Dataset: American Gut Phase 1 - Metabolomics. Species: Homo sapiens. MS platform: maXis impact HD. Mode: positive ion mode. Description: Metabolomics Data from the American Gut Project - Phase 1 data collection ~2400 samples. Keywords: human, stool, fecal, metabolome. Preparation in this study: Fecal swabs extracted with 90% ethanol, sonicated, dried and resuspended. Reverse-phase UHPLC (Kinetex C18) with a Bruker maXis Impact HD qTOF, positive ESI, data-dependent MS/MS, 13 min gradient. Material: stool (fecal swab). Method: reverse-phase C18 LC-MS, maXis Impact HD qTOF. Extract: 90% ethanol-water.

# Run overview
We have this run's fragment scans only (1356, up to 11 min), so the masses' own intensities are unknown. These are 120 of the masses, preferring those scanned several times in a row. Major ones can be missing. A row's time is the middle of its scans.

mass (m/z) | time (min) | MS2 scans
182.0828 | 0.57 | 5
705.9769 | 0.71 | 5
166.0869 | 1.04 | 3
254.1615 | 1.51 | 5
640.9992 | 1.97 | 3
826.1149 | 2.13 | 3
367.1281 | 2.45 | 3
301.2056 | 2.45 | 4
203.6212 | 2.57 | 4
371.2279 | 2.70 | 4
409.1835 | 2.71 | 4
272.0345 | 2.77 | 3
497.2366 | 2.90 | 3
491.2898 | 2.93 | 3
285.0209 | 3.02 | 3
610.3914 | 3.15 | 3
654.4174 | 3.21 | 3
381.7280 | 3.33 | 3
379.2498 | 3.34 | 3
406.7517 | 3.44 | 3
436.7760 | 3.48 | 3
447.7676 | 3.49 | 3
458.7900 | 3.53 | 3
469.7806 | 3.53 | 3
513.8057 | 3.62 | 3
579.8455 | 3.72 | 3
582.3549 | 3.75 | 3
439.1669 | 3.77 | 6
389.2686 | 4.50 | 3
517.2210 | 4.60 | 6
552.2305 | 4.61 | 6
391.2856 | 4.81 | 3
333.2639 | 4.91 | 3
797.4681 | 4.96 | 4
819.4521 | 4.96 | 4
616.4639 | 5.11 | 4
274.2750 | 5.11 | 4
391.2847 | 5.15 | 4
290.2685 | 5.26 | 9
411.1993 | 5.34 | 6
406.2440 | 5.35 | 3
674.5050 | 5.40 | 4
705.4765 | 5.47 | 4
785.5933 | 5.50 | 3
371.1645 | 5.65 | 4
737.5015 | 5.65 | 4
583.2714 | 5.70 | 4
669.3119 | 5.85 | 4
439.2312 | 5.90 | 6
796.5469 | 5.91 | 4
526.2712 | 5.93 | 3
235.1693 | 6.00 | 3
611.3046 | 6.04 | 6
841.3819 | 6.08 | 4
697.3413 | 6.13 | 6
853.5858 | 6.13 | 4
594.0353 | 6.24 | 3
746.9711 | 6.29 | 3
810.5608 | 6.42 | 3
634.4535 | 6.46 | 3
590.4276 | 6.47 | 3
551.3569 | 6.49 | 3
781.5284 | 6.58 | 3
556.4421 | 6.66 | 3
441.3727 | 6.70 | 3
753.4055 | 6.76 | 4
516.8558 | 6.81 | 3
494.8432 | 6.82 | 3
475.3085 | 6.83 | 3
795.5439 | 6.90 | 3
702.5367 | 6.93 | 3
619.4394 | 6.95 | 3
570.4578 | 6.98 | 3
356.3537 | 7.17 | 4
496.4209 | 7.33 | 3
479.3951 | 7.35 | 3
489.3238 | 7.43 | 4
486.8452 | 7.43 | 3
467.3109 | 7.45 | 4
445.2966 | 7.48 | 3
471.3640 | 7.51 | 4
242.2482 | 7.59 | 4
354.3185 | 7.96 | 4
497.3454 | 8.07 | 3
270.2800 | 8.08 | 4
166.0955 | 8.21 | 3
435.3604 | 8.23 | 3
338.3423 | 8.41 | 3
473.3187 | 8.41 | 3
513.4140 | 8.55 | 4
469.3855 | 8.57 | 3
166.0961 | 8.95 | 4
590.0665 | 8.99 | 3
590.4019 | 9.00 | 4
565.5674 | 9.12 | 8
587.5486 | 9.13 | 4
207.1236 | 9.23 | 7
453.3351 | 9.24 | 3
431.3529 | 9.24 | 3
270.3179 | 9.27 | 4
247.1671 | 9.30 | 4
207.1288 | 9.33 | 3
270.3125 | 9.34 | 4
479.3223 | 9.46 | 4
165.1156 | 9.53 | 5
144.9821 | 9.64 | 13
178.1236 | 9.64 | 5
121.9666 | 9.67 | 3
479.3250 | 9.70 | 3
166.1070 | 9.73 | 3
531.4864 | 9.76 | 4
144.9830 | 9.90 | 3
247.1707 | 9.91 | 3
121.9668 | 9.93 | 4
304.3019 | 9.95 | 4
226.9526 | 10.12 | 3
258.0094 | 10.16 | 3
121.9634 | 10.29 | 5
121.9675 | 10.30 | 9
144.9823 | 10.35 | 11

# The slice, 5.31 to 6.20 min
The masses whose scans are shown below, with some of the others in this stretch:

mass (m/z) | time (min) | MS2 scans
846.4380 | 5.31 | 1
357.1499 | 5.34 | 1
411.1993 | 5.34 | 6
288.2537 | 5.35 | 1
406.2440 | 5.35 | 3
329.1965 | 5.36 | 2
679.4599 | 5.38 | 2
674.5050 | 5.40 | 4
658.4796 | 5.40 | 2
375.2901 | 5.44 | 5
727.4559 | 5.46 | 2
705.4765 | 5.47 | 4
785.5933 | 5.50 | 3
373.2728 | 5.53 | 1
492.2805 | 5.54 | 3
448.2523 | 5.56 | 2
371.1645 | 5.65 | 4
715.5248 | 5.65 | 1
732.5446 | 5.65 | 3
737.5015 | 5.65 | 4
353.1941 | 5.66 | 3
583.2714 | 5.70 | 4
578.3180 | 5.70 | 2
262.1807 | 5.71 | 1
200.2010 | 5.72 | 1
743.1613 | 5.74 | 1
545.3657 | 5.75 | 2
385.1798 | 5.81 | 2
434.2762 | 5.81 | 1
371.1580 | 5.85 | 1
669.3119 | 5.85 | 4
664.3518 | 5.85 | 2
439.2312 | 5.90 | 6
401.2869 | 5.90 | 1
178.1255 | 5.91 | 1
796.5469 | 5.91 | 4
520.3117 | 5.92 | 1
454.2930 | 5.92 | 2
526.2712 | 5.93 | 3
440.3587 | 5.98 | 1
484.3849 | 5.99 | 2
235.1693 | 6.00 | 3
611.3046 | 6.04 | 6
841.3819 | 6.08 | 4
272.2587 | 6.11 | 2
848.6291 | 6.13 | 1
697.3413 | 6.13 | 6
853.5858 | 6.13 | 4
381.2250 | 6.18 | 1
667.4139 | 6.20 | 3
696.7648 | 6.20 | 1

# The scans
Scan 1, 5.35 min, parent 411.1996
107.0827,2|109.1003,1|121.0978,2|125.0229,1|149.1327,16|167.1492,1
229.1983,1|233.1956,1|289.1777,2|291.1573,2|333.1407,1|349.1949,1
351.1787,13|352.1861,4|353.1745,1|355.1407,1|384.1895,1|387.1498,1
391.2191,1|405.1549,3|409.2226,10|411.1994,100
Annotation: C19H32NaO8+; most likely C19H32O8 as [M+Na]+. No structure assigned. (p = 0.94). Likely class: Carboxylic acids and derivatives.
Annotated peaks: 411.1994: C19H32NaO8+ (precursor) | 149.1327: C11H17+ | 125.0229: C6H5O3+ | 109.1003: C8H13+

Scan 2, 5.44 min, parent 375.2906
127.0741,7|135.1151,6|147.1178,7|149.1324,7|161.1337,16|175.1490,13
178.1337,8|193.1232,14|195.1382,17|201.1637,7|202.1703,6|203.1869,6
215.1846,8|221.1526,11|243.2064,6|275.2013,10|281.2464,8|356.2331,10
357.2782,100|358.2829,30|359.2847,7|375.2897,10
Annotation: Ion formula C24H39O3+; adduct and structure open. (p = 0.99). Likely class: Steroids and steroid derivatives.
Annotated peaks: 375.2897: C24H39O3+ (precursor) | 357.2782: C24H37O2+ (H2O lost) | 281.2464: C18H33O2+ (C6H6O lost) | 275.2013: C18H27O2+ | 221.1526: C14H21O2+ | 201.1637: C15H21+ | 195.1382: C12H19O2+ | 149.1324: C11H17+

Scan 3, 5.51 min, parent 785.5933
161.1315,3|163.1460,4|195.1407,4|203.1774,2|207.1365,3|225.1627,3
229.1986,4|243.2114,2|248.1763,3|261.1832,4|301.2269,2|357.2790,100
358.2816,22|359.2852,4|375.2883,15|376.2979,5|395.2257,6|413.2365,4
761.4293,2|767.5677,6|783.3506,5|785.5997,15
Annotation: Ion formula C48H81O8+; adduct and structure open. (p = 0.99).
Annotated peaks: 785.5997: C48H81O8+ (precursor) | 375.2883: C24H39O3+ | 357.2790: C24H37O2+

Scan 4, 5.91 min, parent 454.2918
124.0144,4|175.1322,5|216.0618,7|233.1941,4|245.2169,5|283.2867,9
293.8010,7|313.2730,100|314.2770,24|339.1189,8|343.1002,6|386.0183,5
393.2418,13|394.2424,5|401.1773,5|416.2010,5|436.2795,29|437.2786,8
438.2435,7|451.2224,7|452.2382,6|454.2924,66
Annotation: Fragments are those of a lysophosphatidylethanolamine. Mass fits LPE 16:0, C21H44NO7P, as [M+H]+. The spectrum gives chain length, not branching or attachment site.
Annotated peaks: 454.2924: C21H45NO7P+ (precursor) | 436.2795: C21H43NO6P+ (H2O lost) | 393.2418: C19H38O6P+ (C2H7NO lost) | 313.2730: C19H37O3+ | 216.0618: C5H15NO6P+ | 175.1322: C9H19O3+

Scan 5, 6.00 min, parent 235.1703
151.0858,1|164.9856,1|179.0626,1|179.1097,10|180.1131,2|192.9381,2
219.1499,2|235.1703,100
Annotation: Ion formula C15H23O2+; adduct and structure open. A better scan would help confirm this.

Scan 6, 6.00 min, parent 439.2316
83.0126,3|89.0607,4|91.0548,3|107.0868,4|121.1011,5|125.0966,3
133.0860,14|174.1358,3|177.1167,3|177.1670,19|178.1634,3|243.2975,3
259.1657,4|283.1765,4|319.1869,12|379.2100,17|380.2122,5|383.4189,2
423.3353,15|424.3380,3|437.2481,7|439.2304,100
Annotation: Ion formula probably C21H36NaO8+. A better scan would help confirm this.

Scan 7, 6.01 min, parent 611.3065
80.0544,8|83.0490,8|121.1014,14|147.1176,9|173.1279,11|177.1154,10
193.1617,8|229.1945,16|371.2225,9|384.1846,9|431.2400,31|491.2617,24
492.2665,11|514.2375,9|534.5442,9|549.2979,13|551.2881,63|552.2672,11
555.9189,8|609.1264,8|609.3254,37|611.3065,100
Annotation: Ion formula probably C29H48NaO12+. A better scan would help confirm this.

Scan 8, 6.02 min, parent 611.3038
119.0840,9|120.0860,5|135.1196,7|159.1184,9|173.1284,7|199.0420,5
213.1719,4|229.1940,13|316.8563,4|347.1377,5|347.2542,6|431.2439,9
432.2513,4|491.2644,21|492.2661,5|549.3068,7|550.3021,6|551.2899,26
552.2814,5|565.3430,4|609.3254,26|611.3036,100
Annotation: Ion formula probably C29H48NaO12+. A better scan would help confirm this.

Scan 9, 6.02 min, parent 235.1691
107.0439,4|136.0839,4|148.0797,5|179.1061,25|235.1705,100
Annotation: C15H23O2+; most likely C15H22O2 as [M+H]+. No structure assigned. (p = 0.89).
Annotated peaks: 235.1705: C15H23O2+ (precursor) | 179.1061: C11H15O2+ (C4H8 lost)

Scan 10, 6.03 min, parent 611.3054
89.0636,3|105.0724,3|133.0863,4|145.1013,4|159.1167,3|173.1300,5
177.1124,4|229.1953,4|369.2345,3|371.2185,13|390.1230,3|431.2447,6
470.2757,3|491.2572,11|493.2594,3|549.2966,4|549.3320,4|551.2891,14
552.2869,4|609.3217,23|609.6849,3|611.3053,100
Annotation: Ion formula probably C29H48NaO12+. A better scan would help confirm this.

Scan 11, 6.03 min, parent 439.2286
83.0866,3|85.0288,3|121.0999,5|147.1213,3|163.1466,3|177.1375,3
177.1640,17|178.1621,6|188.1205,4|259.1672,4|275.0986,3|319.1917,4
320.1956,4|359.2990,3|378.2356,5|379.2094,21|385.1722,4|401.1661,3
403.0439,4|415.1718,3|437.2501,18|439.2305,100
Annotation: Ion formula probably C21H36NaO8+. A better scan would help confirm this.

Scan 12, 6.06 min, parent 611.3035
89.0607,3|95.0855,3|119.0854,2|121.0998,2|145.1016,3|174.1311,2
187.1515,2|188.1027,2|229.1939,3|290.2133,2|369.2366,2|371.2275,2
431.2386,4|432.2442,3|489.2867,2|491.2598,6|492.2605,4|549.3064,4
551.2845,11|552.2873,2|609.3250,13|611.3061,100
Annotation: Ion formula probably C29H48NaO12+. A better scan would help confirm this.

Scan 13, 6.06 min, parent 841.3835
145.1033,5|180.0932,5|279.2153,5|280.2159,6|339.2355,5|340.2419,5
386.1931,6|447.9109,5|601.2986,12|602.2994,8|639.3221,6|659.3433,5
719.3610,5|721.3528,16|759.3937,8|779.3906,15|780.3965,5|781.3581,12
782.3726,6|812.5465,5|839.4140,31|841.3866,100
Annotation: Ion formula probably C39H62NaO18+. This ion alone may not settle the call.

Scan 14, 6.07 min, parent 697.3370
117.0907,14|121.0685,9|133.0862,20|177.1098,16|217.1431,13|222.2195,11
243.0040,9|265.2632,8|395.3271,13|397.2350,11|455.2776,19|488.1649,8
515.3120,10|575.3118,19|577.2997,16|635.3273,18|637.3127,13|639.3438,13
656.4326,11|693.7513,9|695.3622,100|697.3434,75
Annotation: Ion formula probably C33H54NaO14+. A better scan would help confirm this.

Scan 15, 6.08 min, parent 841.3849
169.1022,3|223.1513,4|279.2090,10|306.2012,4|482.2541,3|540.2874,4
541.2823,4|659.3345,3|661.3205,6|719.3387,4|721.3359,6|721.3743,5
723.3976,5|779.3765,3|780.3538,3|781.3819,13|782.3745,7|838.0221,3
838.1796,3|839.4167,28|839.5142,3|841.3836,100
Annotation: Ion formula probably C39H62NaO18+. This ion alone may not settle the call.

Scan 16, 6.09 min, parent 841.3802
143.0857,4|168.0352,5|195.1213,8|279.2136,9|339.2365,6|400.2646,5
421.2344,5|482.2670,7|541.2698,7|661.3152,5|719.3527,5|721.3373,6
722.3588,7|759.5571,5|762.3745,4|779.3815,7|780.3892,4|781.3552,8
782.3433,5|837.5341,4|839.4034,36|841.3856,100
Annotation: Ion formula probably C39H62NaO18+. This ion alone may not settle the call.

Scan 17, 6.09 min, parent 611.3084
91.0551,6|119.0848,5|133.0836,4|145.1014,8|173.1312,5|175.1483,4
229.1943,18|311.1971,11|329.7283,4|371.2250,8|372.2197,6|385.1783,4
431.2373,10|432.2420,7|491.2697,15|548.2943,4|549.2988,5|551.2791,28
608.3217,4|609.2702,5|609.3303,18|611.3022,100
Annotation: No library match. Formula: undetermined. By mass alone: 145.1014 C11H13+, 119.0848 C9H11+.

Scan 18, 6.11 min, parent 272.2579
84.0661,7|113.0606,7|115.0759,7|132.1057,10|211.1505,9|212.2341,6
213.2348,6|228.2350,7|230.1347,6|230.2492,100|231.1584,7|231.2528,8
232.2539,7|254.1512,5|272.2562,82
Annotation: Ion formula C16H34NO2+; adduct and structure open. A better scan would help confirm this.

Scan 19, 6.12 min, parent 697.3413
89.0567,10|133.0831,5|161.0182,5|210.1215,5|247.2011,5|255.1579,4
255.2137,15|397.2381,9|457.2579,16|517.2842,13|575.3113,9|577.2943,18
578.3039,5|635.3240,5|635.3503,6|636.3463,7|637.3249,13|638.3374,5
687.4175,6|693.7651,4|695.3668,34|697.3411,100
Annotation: Ion formula probably C33H54NaO14+. A better scan would help confirm this.

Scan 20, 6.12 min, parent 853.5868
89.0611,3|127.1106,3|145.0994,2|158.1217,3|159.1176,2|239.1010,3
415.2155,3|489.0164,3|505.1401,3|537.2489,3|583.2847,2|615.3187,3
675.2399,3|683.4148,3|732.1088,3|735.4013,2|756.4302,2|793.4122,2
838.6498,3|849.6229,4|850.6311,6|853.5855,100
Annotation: Ion formula probably C42H86NaO15+. This ion alone may not settle the call.

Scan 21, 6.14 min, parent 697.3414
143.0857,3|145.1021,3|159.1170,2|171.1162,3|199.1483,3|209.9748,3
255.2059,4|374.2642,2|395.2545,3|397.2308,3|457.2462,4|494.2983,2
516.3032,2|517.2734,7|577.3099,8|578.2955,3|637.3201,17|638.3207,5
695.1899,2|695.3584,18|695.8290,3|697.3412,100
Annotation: Ion formula probably C33H54NaO14+. A better scan would help confirm this.

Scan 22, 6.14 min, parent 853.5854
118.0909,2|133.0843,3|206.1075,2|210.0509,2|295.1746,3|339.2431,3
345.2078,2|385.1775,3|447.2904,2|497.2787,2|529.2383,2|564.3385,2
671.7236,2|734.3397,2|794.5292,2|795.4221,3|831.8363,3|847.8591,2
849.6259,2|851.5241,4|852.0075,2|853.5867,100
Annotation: Ion formula C42H86NaO15+; adduct and structure open. This ion alone may not settle the call.

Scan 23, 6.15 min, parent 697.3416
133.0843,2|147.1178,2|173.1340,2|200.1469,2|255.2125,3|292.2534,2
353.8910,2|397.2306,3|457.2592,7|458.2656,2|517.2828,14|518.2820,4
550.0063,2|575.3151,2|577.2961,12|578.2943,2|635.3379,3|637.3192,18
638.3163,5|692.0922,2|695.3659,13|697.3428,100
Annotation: Ion formula probably C33H54NaO14+. A better scan would help confirm this. (p = 0.75).
Annotated peaks: 697.3428: C33H54NaO14+ (precursor) | 637.3192: C31H50NaO12+ (C2H4O2 lost) | 635.3379: C32H52NaO11+ (CH2O3 lost) | 578.2943: C27H46O13+• | 575.3151: C30H48NaO9+ | 518.2820: C27H43NaO8+• | 517.2828: C22H45O13+ | 458.2656: C25H39NaO6+•

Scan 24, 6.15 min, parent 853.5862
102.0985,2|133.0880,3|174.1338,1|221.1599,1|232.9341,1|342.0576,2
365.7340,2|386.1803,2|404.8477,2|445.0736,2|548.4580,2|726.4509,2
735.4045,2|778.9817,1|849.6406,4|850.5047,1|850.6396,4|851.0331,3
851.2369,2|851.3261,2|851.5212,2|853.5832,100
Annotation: Ion formula probably C42H86NaO15+. This ion alone may not settle the call.

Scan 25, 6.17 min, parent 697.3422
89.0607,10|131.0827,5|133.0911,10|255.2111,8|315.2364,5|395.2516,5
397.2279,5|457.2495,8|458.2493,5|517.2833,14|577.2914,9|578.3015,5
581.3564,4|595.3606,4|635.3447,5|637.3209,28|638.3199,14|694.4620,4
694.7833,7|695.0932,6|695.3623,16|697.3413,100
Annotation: Ion formula probably C33H54NaO14+. A better scan would help confirm this.

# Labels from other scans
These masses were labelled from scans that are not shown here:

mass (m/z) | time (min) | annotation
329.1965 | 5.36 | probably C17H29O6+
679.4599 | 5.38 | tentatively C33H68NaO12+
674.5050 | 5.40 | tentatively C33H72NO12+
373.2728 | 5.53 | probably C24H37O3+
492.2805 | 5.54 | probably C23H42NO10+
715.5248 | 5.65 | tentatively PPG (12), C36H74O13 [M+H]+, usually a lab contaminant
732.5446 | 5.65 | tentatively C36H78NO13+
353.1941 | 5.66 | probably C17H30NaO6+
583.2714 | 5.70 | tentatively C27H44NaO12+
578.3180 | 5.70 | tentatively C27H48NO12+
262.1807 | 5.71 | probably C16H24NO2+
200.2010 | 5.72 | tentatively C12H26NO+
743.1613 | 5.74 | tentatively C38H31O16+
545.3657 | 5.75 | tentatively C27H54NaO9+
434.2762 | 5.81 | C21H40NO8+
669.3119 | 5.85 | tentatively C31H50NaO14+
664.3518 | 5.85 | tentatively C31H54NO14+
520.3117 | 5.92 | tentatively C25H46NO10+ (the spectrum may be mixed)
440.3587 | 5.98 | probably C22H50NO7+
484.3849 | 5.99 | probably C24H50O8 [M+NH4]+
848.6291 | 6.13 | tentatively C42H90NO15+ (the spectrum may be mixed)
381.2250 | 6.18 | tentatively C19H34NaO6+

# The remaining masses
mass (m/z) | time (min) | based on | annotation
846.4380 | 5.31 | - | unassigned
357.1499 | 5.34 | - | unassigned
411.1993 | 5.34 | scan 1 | probably C19H32O8 [M+Na]+
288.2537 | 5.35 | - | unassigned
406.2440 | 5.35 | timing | probably [M+NH4]+ of the molecule that gives 411.1993 (C19H32O8)
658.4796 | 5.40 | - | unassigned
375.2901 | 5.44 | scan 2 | C24H39O3+
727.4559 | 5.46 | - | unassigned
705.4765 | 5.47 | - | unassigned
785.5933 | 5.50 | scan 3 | C48H81O8+
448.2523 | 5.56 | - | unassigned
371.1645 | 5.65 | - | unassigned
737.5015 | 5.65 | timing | probably [M+Na]+ of the molecule that gives 715.5248 (tentatively PPG (12)), usually a lab contaminant
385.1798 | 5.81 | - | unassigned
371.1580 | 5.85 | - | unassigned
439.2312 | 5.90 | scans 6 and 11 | tentatively C21H36NaO8+
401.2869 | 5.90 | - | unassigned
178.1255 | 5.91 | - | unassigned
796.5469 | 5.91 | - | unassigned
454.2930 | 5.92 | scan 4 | LPE 16:0, C21H44NO7P [M+H]+
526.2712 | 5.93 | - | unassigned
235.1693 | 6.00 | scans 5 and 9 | probably C15H22O2 [M+H]+
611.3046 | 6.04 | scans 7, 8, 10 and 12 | tentatively C29H48NaO12+
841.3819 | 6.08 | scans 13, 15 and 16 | tentatively C39H62NaO18+
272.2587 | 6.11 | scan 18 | probably C16H34NO2+
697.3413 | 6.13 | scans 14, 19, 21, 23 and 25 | tentatively C33H54NaO14+
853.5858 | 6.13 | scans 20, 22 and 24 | tentatively C42H86NaO15+
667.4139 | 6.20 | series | probably an ethoxylated polymer, in a series 44.026 Da apart in neutral mass
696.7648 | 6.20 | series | probably an ethoxylated polymer, in a series 44.026 Da apart in neutral mass

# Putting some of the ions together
- At 5.34 min, 2 masses probably come from one molecule, C19H32O8: 411.1993 [M+Na]+ and 406.2440 [M+NH4]+.
- At 5.65 min, 2 masses probably come from one molecule, tentatively PPG (12) (C36H74O13), usually a lab contaminant: 715.5248 [M+H]+ and 737.5015 [M+Na]+.